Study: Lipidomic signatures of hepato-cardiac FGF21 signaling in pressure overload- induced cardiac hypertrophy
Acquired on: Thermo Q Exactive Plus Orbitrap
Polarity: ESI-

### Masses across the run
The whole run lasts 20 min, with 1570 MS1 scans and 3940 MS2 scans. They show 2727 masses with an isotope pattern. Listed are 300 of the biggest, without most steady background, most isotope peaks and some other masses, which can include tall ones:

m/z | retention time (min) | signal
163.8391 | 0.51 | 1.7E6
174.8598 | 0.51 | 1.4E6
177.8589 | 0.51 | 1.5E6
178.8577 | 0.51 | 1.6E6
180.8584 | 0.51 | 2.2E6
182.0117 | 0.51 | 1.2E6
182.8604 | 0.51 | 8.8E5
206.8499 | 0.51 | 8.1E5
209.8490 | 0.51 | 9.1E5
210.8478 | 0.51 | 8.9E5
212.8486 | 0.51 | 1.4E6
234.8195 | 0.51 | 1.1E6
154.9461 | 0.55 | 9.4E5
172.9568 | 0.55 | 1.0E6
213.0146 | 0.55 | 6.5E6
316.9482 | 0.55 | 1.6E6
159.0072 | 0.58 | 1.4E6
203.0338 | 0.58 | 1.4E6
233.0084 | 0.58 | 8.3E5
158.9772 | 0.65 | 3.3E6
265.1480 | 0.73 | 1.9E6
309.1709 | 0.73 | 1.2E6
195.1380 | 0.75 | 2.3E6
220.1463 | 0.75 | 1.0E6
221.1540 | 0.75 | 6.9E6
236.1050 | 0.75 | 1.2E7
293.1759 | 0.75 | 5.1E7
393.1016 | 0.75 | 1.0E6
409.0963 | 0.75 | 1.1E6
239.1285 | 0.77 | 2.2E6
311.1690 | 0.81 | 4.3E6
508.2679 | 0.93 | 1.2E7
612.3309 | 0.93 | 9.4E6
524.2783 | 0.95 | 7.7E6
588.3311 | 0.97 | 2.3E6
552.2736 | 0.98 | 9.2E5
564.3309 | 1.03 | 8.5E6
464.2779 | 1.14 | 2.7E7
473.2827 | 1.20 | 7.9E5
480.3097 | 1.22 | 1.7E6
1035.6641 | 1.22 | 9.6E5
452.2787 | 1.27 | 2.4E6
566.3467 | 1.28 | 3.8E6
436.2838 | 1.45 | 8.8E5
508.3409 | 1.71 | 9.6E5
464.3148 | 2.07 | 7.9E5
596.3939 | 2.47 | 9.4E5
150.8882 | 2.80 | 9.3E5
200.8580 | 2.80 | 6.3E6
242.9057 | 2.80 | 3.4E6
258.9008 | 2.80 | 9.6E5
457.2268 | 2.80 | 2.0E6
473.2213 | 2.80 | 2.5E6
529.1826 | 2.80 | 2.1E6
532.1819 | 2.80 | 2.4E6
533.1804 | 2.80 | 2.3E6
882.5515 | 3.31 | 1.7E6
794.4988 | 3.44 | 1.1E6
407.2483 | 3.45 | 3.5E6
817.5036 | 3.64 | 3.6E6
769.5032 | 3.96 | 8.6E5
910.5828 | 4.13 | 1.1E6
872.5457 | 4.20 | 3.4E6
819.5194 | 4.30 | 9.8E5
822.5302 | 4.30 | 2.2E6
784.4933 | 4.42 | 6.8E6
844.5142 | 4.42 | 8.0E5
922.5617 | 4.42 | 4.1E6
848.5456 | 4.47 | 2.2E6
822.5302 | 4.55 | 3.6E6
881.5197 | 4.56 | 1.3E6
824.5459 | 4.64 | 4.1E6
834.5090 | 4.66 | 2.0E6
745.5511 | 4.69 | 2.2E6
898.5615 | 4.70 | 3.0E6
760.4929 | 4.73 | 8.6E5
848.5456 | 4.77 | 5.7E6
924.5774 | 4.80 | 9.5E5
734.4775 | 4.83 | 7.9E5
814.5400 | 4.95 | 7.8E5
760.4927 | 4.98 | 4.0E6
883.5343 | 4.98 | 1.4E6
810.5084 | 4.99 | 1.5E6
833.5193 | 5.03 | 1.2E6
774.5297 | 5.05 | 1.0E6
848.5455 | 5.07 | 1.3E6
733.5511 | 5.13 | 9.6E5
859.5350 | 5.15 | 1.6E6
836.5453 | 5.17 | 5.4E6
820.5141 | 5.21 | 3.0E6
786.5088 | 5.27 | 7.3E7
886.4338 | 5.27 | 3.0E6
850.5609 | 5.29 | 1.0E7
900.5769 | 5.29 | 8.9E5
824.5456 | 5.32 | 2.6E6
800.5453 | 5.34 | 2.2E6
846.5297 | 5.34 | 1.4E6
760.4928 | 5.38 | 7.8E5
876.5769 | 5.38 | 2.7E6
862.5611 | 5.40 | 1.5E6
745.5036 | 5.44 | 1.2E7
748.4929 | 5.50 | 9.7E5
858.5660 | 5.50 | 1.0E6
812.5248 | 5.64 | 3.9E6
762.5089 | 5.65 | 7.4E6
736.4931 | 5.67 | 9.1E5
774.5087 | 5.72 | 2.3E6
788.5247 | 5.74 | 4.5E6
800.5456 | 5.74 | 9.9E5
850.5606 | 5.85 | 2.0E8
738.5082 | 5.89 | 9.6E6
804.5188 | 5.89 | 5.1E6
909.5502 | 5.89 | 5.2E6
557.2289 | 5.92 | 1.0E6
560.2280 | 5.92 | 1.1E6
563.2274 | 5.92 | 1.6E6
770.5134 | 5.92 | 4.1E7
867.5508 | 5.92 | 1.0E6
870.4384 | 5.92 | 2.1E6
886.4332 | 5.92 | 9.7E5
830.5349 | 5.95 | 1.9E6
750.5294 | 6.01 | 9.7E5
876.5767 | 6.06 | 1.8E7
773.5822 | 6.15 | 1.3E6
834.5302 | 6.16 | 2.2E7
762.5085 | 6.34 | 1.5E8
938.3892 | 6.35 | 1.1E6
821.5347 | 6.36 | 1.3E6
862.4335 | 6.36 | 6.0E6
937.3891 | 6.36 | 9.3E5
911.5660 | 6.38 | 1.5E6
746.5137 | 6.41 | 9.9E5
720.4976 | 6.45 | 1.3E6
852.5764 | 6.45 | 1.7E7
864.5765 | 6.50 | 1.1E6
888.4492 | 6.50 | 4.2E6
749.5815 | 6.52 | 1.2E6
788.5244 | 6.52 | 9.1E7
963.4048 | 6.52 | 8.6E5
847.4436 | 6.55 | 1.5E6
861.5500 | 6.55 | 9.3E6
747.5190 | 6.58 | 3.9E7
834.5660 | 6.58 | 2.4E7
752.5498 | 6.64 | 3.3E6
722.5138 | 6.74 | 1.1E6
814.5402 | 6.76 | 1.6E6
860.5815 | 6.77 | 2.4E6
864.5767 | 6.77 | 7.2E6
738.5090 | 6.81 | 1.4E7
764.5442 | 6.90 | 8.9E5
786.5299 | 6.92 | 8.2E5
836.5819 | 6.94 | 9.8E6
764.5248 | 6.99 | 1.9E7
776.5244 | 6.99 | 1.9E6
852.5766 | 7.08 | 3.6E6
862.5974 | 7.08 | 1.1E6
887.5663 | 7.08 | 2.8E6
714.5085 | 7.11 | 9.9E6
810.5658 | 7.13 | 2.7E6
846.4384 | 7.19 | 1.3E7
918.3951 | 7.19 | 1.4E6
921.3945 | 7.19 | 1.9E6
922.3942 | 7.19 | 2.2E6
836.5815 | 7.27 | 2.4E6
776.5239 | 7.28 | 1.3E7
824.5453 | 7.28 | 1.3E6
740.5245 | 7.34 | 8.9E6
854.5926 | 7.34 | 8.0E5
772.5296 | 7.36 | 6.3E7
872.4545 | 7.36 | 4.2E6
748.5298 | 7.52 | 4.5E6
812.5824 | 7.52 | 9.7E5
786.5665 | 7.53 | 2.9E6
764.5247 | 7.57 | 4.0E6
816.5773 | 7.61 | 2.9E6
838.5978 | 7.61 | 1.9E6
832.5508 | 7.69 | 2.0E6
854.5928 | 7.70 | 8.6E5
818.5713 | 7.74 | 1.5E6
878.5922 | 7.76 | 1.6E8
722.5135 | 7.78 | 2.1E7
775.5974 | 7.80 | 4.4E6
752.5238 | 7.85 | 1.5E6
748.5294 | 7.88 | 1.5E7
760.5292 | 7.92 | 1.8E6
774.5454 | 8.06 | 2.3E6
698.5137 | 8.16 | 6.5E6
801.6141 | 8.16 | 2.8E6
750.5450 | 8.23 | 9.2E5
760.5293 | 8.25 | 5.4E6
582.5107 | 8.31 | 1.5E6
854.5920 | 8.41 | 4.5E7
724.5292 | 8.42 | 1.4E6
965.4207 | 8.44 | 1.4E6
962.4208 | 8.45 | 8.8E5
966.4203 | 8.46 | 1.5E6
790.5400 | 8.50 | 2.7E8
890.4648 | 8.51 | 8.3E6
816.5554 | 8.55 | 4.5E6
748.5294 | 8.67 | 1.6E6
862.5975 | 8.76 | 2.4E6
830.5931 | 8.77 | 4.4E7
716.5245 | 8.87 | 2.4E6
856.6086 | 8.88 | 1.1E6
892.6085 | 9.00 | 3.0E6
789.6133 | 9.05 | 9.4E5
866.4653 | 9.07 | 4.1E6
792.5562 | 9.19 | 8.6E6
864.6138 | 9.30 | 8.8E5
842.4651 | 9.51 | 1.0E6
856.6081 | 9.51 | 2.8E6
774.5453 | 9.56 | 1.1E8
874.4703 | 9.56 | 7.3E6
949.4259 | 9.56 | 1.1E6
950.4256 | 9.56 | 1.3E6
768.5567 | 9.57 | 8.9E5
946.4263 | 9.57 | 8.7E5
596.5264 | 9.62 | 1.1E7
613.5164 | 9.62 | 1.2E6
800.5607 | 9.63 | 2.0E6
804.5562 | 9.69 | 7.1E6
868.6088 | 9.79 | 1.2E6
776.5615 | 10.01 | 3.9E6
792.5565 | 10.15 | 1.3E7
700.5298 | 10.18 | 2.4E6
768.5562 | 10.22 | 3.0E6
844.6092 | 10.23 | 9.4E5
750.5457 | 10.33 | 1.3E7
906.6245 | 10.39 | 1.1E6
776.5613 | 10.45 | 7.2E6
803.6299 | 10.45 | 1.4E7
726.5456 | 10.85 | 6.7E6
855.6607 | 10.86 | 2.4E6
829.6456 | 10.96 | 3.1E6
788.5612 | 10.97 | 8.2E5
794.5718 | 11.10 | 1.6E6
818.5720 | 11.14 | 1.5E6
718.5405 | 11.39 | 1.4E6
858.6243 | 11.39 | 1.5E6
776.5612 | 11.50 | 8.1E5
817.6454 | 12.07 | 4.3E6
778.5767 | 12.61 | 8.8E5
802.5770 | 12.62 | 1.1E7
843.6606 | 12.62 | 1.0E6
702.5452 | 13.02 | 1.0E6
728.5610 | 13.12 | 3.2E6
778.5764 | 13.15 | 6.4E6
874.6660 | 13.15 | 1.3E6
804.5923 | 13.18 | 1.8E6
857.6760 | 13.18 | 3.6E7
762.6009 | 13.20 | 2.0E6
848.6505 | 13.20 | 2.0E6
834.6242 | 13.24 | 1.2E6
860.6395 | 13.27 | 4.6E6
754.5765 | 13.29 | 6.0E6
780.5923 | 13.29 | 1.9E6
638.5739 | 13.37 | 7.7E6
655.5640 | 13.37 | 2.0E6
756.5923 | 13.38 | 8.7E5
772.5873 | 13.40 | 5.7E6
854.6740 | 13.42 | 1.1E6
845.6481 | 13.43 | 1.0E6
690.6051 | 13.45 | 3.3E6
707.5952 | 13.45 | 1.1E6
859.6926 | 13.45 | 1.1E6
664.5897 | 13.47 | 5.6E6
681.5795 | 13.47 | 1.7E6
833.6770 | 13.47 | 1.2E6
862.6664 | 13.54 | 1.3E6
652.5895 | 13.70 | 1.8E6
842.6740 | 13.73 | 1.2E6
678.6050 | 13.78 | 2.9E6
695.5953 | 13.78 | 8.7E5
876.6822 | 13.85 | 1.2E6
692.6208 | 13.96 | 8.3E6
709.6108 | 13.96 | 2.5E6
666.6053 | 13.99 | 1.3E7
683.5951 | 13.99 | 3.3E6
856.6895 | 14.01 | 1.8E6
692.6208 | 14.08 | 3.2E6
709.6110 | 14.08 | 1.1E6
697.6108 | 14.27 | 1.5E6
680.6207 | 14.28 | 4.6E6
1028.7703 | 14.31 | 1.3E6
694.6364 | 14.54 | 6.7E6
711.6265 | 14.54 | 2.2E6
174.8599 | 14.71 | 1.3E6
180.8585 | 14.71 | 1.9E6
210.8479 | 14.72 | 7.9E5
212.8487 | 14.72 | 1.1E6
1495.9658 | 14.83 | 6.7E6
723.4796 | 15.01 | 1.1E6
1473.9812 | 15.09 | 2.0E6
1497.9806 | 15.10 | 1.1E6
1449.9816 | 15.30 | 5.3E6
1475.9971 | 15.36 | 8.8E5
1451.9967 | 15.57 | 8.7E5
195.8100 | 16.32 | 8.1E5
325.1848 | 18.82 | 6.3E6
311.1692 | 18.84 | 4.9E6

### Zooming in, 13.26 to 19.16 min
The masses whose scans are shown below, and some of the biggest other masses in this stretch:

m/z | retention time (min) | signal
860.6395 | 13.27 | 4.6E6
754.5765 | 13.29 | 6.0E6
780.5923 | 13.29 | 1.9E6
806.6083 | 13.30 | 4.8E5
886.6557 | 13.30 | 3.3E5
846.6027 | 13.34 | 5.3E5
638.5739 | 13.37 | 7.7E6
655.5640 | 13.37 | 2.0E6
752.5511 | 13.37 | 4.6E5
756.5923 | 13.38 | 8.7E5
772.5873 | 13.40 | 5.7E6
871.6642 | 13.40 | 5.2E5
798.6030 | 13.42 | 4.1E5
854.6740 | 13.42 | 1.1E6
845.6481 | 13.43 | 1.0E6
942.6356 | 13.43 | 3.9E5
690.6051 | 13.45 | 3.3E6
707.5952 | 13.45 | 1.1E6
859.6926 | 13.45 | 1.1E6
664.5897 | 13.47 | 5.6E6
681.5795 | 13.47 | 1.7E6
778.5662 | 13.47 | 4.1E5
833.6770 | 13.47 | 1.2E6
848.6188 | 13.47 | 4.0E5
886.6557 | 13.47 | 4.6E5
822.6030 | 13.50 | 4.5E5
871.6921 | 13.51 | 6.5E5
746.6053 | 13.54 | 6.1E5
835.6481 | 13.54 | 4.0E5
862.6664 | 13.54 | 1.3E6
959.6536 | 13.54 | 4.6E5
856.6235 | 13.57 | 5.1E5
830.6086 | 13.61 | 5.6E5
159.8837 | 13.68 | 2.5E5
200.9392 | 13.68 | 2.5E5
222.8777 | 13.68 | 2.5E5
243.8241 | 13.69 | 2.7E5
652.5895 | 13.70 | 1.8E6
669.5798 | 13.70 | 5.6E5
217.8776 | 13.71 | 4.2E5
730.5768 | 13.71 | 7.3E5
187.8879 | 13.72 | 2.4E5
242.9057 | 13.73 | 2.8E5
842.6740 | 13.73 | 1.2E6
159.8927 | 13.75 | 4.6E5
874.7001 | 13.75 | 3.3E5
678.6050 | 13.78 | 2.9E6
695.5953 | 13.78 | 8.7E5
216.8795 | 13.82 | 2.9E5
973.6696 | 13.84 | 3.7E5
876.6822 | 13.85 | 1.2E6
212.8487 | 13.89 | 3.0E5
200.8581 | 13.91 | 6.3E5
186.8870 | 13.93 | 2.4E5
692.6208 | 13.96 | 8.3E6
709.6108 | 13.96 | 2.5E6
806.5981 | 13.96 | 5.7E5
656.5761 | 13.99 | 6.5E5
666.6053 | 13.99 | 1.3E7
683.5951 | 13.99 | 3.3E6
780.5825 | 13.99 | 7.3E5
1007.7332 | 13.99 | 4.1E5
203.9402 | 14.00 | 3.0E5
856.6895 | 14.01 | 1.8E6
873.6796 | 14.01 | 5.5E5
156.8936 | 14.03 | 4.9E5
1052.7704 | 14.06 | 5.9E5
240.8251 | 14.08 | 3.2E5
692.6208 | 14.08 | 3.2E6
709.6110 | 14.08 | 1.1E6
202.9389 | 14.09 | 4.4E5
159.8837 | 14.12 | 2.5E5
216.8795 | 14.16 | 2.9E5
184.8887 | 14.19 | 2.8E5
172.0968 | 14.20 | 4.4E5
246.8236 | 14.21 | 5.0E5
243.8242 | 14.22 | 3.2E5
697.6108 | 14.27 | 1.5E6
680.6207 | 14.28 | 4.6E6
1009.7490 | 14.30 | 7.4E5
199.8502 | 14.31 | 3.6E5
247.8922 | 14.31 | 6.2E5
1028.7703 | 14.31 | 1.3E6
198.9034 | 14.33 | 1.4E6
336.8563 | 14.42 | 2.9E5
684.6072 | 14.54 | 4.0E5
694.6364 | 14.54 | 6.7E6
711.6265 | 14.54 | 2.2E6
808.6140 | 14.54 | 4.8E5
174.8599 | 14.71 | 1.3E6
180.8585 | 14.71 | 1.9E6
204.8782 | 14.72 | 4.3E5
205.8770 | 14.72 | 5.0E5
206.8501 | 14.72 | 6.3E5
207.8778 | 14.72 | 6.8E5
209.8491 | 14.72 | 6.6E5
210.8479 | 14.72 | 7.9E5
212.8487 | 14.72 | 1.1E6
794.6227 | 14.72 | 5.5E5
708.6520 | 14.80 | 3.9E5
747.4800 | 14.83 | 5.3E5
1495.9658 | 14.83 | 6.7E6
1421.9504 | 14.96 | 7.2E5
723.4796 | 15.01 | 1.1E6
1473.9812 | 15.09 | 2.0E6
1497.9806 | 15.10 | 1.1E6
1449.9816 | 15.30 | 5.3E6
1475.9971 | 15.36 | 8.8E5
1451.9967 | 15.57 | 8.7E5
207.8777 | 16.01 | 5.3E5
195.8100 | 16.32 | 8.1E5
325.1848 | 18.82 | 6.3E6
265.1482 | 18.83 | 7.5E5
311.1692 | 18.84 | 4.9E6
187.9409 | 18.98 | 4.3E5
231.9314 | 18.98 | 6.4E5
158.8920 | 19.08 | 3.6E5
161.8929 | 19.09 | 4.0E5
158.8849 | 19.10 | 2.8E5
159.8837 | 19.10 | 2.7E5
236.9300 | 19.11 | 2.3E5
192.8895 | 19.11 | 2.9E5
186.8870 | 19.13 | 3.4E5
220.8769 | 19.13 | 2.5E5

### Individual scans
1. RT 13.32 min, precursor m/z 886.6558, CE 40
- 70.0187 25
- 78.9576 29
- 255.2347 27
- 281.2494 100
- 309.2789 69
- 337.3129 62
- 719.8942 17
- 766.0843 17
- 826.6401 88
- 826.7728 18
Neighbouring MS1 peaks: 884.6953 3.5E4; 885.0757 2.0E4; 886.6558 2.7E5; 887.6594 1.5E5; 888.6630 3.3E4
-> The ion is C49H93NO10P-. This scan alone may not settle the call.

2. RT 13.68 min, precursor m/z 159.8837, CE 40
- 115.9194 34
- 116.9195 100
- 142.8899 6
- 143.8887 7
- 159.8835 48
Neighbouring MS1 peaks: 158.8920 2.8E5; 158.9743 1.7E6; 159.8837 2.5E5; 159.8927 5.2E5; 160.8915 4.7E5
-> Reads as inorganic or metal-containing ion. The spectrum may be mixed.

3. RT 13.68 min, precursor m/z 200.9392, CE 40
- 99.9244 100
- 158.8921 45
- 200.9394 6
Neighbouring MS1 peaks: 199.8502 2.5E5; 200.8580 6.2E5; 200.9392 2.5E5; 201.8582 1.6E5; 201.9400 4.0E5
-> Reads as inorganic or metal-containing ion. The spectrum may be mixed.

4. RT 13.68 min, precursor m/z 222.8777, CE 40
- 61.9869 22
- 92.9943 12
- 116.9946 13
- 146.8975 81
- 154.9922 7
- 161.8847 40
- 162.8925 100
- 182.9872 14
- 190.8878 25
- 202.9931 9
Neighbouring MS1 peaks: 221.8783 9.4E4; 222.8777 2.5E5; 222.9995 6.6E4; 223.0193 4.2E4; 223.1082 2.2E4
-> Reads as inorganic or metal-containing ion.

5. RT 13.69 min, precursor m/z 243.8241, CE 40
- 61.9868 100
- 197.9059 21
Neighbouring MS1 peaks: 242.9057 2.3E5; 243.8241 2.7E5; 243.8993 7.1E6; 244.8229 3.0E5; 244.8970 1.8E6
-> Reads as inorganic or metal-containing ion. The spectrum may be mixed.

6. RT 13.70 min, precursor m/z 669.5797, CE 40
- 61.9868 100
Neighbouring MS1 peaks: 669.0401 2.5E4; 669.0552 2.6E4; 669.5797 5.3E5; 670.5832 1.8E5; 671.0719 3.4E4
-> Reads as inorganic or metal-containing ion.

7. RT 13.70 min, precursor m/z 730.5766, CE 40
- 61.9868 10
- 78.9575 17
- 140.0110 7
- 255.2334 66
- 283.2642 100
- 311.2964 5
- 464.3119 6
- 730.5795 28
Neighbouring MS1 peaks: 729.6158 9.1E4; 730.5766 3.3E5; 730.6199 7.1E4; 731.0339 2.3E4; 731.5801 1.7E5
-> Likely formula C41H82NO7P ([M-H]-, ion C41H81NO7P-).
Peak assignments: 730.5795 = precursor | 283.2642 = C18H35O2- | 255.2334 = C16H31O2- | 140.0110 = C2H7NO4P-

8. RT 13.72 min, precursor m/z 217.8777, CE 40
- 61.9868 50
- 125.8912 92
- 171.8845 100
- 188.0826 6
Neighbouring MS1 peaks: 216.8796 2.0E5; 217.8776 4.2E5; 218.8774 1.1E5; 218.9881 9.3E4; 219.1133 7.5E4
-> Reads as inorganic or metal-containing ion.

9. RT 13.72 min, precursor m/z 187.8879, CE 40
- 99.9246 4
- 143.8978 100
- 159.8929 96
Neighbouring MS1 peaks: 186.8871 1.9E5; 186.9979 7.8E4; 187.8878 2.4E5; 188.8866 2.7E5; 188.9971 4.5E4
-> Reads as inorganic or metal-containing ion.

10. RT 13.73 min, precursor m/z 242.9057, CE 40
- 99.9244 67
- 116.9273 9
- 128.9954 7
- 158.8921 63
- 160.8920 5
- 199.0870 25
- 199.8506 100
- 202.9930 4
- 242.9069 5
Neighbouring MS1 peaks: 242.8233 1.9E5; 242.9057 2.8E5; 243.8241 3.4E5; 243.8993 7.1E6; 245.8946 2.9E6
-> Reads as inorganic or metal-containing ion. The spectrum may be mixed.

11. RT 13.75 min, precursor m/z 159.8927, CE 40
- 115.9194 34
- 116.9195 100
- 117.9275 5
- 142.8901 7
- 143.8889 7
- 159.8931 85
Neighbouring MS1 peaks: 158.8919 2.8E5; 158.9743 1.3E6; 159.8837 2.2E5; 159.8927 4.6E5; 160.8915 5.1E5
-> Reads as inorganic or metal-containing ion.

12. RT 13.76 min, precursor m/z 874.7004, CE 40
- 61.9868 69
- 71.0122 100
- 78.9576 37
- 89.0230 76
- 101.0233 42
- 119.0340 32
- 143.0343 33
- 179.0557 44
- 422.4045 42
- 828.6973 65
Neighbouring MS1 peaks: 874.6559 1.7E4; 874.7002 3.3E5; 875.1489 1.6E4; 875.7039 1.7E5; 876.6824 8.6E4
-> Ion formula probably C49H96NO11-. This scan alone may not settle the call.

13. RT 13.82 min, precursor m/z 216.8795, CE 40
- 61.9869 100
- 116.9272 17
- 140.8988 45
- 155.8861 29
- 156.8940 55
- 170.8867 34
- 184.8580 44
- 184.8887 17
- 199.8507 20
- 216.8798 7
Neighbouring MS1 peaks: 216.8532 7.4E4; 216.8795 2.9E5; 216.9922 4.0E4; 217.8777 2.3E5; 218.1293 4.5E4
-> Reads as inorganic or metal-containing ion.

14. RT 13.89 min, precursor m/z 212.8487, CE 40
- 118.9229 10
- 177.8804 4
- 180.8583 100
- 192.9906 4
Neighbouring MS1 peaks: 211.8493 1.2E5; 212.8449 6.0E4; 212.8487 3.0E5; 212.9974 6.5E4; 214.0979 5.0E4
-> Reads as inorganic or metal-containing ion.

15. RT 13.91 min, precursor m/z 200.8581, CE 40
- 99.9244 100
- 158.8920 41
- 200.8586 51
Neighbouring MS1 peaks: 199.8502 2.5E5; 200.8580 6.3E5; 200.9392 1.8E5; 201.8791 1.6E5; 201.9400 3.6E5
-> Reads as inorganic or metal-containing ion.

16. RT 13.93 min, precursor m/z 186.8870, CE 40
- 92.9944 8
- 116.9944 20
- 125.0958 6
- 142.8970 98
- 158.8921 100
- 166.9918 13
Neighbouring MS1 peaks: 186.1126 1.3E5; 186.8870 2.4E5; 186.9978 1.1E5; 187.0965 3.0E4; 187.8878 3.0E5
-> Reads as inorganic or metal-containing ion.

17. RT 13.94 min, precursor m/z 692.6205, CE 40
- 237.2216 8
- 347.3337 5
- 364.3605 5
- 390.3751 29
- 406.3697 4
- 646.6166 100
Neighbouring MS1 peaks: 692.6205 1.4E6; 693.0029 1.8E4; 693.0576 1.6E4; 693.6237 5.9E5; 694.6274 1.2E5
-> The ion is C43H82NO5-.

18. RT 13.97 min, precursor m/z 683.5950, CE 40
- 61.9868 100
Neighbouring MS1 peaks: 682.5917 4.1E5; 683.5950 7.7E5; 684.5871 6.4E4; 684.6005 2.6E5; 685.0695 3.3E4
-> Ion formula probably C40H79N2O6-. Another ion of the same compound would help confirm this. Some main peaks are unassigned, so the spectrum may be mixed.

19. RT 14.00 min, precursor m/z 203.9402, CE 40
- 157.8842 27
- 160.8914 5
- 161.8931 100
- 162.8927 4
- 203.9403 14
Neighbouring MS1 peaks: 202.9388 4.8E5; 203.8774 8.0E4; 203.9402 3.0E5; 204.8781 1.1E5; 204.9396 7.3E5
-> Reads as inorganic or metal-containing ion.

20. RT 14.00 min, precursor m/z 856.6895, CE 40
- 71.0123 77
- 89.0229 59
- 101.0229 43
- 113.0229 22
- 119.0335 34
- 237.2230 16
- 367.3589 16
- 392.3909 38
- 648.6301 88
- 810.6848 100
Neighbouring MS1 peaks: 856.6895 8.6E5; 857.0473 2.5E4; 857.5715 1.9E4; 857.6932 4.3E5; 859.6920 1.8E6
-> The ion is C49H94NO10-.

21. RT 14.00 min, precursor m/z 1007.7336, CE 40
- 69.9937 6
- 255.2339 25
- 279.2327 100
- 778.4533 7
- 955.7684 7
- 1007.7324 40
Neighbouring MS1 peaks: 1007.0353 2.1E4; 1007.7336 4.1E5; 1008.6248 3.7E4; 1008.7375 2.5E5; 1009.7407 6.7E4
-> Tentatively CCCCCC=CCC=CCCCCCCCC(=O)OC(CO)COP(=O)(O)OCC(COC(=O)CCCCCCCCCCCCCCC)OC(=O)CCCCCCCC=CCC=CCCCCC or a related isomer (C58H105O11P, [M-H]-). Class: Glycerophospholipids.
Peak assignments: 1007.7324 = precursor | 279.2327 = C18H31O2-
Ranked candidates for C58H105O11P [M-H]-: CCCCCC=CCC=CCCCCCCCC(=O)OC(CO)COP(=O)(O)OCC(COC(=O)CCCCCCCCCCCCCCC)OC(=O)CCCCCCCC=CCC=CCCCCC, p=33% | CCCCCC=CCC=CCCCCCCCC(=O)OCC(COP(=O)(O)OCC(CO)OC(=O)CCCCCCCCCCCCCCC)OC(=O)CCCCCCCC=CCC=CCCCCC, p=13% | CCCCC=CCCCCCCCC(=O)OCC(COP(=O)(O)OCC(CO)OC(=O)CCCCCCCC=CCC=CCCCCC)OC(=O)CCCCCCCCCC=CCCCCCCCC, p=8% | CCCC=CCC=CCCCCCCCC(=O)OC(CO)COP(=O)(O)OCC(COC(=O)CCCCCCCC=CCC=CCCCCC)OC(=O)CCCCCCCCCCCCCCCCC, p=7% | CCCCCC=CCC=CCCCCCCCCCCCC(=O)OC(COC(=O)CCCCCCCC=CCC=CCCCCC)COP(=O)(O)OCC(CO)OC(=O)CCCCCCCCCCC, p=3% | other, p=36%

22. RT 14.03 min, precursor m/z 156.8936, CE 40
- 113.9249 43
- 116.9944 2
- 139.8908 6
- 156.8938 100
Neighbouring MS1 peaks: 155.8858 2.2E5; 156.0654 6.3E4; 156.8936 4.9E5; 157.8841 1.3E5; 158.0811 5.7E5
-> Reads as inorganic or metal-containing ion.

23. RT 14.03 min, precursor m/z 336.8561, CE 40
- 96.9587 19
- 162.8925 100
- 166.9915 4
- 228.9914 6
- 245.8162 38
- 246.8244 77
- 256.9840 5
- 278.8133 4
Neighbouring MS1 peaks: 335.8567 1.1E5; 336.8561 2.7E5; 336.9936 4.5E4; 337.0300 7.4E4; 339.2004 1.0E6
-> Reads as inorganic or metal-containing ion.

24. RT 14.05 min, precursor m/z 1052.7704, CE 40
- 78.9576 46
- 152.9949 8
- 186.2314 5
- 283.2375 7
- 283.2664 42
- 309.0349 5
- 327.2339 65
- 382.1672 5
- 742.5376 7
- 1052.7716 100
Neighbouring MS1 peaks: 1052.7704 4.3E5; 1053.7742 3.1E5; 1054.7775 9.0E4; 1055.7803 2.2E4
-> Likely formula C63H108NO9P ([M-H]-, ion C63H107NO9P-).

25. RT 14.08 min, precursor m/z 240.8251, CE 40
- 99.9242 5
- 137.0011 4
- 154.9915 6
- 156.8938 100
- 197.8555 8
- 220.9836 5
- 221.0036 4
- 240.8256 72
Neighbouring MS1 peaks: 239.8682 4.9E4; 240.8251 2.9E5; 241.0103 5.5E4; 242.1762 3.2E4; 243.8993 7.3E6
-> Reads as inorganic or metal-containing ion.

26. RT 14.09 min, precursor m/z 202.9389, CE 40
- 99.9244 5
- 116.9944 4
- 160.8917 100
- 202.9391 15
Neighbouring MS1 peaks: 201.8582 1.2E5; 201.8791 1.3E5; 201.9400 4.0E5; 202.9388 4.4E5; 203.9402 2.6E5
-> Reads as inorganic or metal-containing ion.

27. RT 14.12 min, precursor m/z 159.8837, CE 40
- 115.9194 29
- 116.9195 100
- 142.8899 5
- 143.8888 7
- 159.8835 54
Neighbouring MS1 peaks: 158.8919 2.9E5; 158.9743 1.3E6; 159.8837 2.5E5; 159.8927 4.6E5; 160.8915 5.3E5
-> Reads as inorganic or metal-containing ion. The spectrum may be mixed.

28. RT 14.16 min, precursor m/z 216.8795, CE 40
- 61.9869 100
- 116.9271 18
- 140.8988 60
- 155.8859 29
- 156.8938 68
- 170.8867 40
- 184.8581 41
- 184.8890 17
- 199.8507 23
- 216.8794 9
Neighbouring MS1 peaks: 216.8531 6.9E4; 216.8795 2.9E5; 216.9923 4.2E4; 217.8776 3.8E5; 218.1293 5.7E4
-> Reads as inorganic or metal-containing ion.

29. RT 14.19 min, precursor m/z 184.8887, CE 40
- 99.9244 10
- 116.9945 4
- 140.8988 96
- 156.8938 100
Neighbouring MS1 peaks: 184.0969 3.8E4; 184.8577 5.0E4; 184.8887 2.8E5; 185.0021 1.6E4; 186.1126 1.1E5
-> Reads as inorganic or metal-containing ion.

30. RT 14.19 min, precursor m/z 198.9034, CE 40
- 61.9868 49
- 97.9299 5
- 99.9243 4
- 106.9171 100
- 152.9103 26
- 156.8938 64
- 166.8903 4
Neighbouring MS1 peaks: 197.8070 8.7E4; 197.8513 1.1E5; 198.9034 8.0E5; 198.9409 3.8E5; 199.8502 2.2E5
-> Reads as inorganic or metal-containing ion.

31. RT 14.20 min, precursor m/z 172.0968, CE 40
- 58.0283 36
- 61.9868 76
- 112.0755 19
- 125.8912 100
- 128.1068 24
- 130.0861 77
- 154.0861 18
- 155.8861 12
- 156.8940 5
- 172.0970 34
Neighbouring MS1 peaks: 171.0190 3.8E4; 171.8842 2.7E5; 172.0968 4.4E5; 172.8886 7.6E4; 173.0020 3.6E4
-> Ion formula probably C8H14NO3-. Some main peaks are unassigned, so the spectrum may be mixed.

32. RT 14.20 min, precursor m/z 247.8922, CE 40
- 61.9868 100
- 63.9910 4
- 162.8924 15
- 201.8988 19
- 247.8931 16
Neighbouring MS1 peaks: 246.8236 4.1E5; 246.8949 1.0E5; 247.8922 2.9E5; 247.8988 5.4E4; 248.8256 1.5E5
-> Reads as inorganic or metal-containing ion.

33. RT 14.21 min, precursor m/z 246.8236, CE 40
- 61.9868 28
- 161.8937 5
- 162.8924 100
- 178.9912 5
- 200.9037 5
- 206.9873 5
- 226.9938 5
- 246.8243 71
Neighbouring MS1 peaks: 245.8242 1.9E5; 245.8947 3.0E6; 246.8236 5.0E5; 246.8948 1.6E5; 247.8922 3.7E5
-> Reads as inorganic or metal-containing ion.

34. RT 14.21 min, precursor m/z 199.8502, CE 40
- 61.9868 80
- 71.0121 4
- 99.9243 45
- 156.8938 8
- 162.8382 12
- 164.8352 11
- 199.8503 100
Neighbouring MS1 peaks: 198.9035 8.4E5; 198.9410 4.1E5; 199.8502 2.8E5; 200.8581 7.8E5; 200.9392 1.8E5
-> Reads as inorganic or metal-containing ion.

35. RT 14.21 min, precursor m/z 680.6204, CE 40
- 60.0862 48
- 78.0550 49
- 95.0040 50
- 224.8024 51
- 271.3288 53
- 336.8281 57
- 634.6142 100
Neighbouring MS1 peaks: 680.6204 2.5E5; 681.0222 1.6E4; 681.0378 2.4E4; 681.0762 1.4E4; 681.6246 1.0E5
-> The ion is C42H82NO5-. Some main peaks are unassigned, so the spectrum may be mixed.

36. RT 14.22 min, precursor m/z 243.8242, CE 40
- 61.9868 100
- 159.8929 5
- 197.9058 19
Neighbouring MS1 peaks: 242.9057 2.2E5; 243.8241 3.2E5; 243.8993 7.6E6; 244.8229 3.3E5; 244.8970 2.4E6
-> Reads as inorganic or metal-containing ion. The spectrum may be mixed.

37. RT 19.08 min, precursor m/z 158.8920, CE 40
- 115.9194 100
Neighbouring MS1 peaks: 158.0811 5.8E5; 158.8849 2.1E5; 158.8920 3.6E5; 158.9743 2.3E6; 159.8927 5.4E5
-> Reads as inorganic or metal-containing ion. The spectrum may be mixed.

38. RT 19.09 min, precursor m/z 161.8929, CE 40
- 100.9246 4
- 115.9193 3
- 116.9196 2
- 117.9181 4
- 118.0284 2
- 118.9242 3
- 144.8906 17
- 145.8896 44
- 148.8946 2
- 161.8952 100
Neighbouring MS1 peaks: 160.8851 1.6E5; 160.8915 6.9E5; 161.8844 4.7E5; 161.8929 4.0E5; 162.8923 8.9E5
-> Reads as inorganic or metal-containing ion. The spectrum may be mixed.

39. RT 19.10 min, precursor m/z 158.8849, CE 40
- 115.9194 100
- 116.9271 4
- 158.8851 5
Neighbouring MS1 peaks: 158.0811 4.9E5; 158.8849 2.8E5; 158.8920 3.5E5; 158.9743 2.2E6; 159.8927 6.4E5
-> Reads as inorganic or metal-containing ion. The spectrum may be mixed.

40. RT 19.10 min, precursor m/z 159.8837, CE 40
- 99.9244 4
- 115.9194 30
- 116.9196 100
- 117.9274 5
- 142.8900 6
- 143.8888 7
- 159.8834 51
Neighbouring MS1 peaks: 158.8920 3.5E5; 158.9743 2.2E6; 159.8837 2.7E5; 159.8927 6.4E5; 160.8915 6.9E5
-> Reads as inorganic or metal-containing ion. The spectrum may be mixed.

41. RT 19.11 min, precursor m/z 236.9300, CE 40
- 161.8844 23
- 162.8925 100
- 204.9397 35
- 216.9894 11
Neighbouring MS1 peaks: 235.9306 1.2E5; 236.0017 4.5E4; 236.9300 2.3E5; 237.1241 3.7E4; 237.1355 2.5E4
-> Reads as inorganic or metal-containing ion.

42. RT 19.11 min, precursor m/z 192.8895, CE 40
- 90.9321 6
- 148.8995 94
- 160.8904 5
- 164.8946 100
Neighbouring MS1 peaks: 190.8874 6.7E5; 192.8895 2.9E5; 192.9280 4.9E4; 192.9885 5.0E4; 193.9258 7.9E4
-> Reads as inorganic or metal-containing ion.

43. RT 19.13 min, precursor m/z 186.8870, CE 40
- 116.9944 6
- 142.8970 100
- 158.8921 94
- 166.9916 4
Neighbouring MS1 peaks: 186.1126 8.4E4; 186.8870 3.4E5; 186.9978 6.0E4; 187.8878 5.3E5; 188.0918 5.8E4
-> Reads as inorganic or metal-containing ion.

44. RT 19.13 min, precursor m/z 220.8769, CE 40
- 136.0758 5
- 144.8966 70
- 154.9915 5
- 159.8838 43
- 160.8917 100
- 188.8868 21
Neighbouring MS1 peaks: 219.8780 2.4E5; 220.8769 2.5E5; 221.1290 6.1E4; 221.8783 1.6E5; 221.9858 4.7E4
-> Reads as inorganic or metal-containing ion.

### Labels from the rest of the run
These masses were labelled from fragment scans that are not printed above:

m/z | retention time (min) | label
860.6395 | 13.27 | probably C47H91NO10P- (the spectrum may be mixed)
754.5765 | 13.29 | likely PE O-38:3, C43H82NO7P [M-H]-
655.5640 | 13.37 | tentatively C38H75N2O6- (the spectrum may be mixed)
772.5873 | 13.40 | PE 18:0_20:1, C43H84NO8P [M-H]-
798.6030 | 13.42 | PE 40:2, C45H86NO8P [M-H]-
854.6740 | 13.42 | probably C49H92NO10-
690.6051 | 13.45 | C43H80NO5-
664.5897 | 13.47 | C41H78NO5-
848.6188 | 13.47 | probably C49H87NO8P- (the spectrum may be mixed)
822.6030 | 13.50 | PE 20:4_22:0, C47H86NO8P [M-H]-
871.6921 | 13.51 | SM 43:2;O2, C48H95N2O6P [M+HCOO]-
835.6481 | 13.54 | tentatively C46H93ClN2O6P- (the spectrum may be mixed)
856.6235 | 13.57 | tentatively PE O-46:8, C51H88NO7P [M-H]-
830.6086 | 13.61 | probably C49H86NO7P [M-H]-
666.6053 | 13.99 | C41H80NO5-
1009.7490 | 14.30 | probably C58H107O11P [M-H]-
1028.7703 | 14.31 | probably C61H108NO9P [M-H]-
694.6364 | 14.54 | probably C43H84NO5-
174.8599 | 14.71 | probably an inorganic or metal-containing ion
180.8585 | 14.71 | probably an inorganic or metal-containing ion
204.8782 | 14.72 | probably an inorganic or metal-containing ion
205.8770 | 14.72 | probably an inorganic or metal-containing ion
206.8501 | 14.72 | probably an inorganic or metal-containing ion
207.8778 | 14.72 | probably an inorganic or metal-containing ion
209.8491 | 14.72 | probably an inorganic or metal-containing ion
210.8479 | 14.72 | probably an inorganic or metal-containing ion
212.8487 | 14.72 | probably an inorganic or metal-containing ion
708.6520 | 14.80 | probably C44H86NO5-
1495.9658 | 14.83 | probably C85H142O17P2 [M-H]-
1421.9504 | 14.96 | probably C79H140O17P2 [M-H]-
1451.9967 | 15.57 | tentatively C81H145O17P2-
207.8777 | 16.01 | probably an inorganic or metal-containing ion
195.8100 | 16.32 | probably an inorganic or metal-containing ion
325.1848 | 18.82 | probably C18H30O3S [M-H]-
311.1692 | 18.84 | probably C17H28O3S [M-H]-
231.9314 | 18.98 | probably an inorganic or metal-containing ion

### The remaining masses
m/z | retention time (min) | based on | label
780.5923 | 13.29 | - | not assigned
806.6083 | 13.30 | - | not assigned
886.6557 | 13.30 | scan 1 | probably C49H93NO10P-
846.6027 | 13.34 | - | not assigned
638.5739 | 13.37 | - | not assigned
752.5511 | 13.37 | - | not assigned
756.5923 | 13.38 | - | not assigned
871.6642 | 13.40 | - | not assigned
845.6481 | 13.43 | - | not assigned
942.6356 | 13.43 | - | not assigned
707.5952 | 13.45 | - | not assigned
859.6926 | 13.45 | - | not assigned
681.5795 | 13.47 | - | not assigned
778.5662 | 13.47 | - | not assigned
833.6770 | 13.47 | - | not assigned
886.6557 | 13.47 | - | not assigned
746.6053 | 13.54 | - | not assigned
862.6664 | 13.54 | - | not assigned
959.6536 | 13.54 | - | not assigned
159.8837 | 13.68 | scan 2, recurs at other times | probably an inorganic or metal-containing ion (perhaps background, or a peak's tail)
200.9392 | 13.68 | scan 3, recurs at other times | probably an inorganic or metal-containing ion (perhaps background, or a peak's tail)
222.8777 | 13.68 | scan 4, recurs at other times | probably an inorganic or metal-containing ion (perhaps background, or a peak's tail)
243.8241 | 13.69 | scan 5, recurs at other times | probably an inorganic or metal-containing ion (perhaps background, or a peak's tail)
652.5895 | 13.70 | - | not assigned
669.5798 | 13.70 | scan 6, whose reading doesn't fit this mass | not assigned
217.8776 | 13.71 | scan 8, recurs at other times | probably an inorganic or metal-containing ion (perhaps background, or a peak's tail)
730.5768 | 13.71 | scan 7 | probably C41H82NO7P [M-H]-
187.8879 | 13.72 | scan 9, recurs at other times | probably an inorganic or metal-containing ion (perhaps background, or a peak's tail)
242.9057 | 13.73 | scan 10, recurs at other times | probably an inorganic or metal-containing ion (perhaps background, or a peak's tail)
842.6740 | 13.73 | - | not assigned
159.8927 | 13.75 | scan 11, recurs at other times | probably an inorganic or metal-containing ion (perhaps background, or a peak's tail)
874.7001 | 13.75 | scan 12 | tentatively C49H96NO11-
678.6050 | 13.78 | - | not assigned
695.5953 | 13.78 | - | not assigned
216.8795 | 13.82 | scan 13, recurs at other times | probably an inorganic or metal-containing ion (perhaps background, or a peak's tail)
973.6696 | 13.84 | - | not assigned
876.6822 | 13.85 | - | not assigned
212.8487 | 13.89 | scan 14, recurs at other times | probably an inorganic or metal-containing ion (perhaps background, or a peak's tail)
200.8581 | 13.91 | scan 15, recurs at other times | probably an inorganic or metal-containing ion (perhaps background, or a peak's tail)
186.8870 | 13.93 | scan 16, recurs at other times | probably an inorganic or metal-containing ion (perhaps background, or a peak's tail)
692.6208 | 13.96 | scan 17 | probably C43H82NO5-
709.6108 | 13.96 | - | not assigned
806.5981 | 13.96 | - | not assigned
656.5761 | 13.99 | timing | probably [M+Cl]- of the molecule that gives 666.6053 (C40H79NO3)
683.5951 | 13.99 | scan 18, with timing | probably [M+NO3]- of the molecule that gives 666.6053 (C40H79NO3)
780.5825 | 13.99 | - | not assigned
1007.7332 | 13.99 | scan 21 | tentatively CCCCCC=CCC=CCCCCCCCC(=O)OC(CO)COP(=O)(O)OCC(COC(=O)CCCCCCCCCCCCCCC)OC(=O)CCCCCCCC=CCC=CCCCCC or an isomer, C58H105O11P [M-H]-
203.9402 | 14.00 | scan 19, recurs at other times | probably an inorganic or metal-containing ion (perhaps background, or a peak's tail)
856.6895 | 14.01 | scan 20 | probably C49H94NO10-
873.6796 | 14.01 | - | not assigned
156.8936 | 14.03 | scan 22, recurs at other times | probably an inorganic or metal-containing ion (perhaps background, or a peak's tail)
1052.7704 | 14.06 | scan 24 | probably C63H108NO9P [M-H]-
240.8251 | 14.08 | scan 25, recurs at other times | probably an inorganic or metal-containing ion (perhaps background, or a peak's tail)
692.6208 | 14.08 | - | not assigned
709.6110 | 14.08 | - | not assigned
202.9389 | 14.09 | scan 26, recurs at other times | probably an inorganic or metal-containing ion (perhaps background, or a peak's tail)
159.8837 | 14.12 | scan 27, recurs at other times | probably an inorganic or metal-containing ion (perhaps background, or a peak's tail)
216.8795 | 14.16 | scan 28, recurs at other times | probably an inorganic or metal-containing ion (perhaps background, or a peak's tail)
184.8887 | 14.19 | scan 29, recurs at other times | probably an inorganic or metal-containing ion (perhaps background, or a peak's tail)
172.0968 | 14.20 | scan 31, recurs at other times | tentatively C8H14NO3- (the spectrum may be mixed) (perhaps background, or a peak's tail)
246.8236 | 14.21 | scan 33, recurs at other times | probably an inorganic or metal-containing ion (perhaps background, or a peak's tail)
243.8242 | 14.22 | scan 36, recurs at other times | probably an inorganic or metal-containing ion (perhaps background, or a peak's tail)
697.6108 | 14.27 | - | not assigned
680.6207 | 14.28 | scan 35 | probably C42H82NO5- (the spectrum may be mixed)
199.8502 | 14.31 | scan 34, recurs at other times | probably an inorganic or metal-containing ion (perhaps background, or a peak's tail)
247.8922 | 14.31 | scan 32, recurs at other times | probably an inorganic or metal-containing ion (perhaps background, or a peak's tail)
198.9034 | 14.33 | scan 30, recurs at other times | probably an inorganic or metal-containing ion (perhaps background, or a peak's tail)
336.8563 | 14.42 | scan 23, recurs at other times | probably an inorganic or metal-containing ion (perhaps background, or a peak's tail)
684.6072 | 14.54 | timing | probably [M+Cl]- of the molecule that gives 694.6364 (C42H83NO3)
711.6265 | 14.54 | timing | probably [M+NO3]- of the molecule that gives 694.6364 (C42H83NO3)
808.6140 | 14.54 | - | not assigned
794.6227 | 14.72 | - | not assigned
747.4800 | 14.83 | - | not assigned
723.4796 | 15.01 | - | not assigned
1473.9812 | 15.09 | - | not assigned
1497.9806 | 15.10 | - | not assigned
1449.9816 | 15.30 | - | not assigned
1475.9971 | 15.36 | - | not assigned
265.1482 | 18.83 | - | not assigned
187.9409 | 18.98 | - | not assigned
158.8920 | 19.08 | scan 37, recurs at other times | probably an inorganic or metal-containing ion (perhaps background, or a peak's tail)
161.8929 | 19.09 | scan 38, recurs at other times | probably an inorganic or metal-containing ion (perhaps background, or a peak's tail)
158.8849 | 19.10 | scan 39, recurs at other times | probably an inorganic or metal-containing ion (perhaps background, or a peak's tail)
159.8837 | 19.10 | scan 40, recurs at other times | probably an inorganic or metal-containing ion (perhaps background, or a peak's tail)
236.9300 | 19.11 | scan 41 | probably an inorganic or metal-containing ion
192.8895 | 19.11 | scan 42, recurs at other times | probably an inorganic or metal-containing ion (perhaps background, or a peak's tail)
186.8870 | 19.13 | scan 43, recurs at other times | probably an inorganic or metal-containing ion (perhaps background, or a peak's tail)
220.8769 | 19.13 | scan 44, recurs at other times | probably an inorganic or metal-containing ion (perhaps background, or a peak's tail)

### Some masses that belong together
- At 13.99 min, 3 masses probably come from one molecule, C40H79NO3: 666.6053 [M+HCOO]-, 656.5761 [M+Cl]- and 683.5951 [M+NO3]-.
- At 14.54 min, 3 masses probably come from one molecule, C42H83NO3: 694.6364 [M+HCOO]-, 684.6072 [M+Cl]- and 711.6265 [M+NO3]-.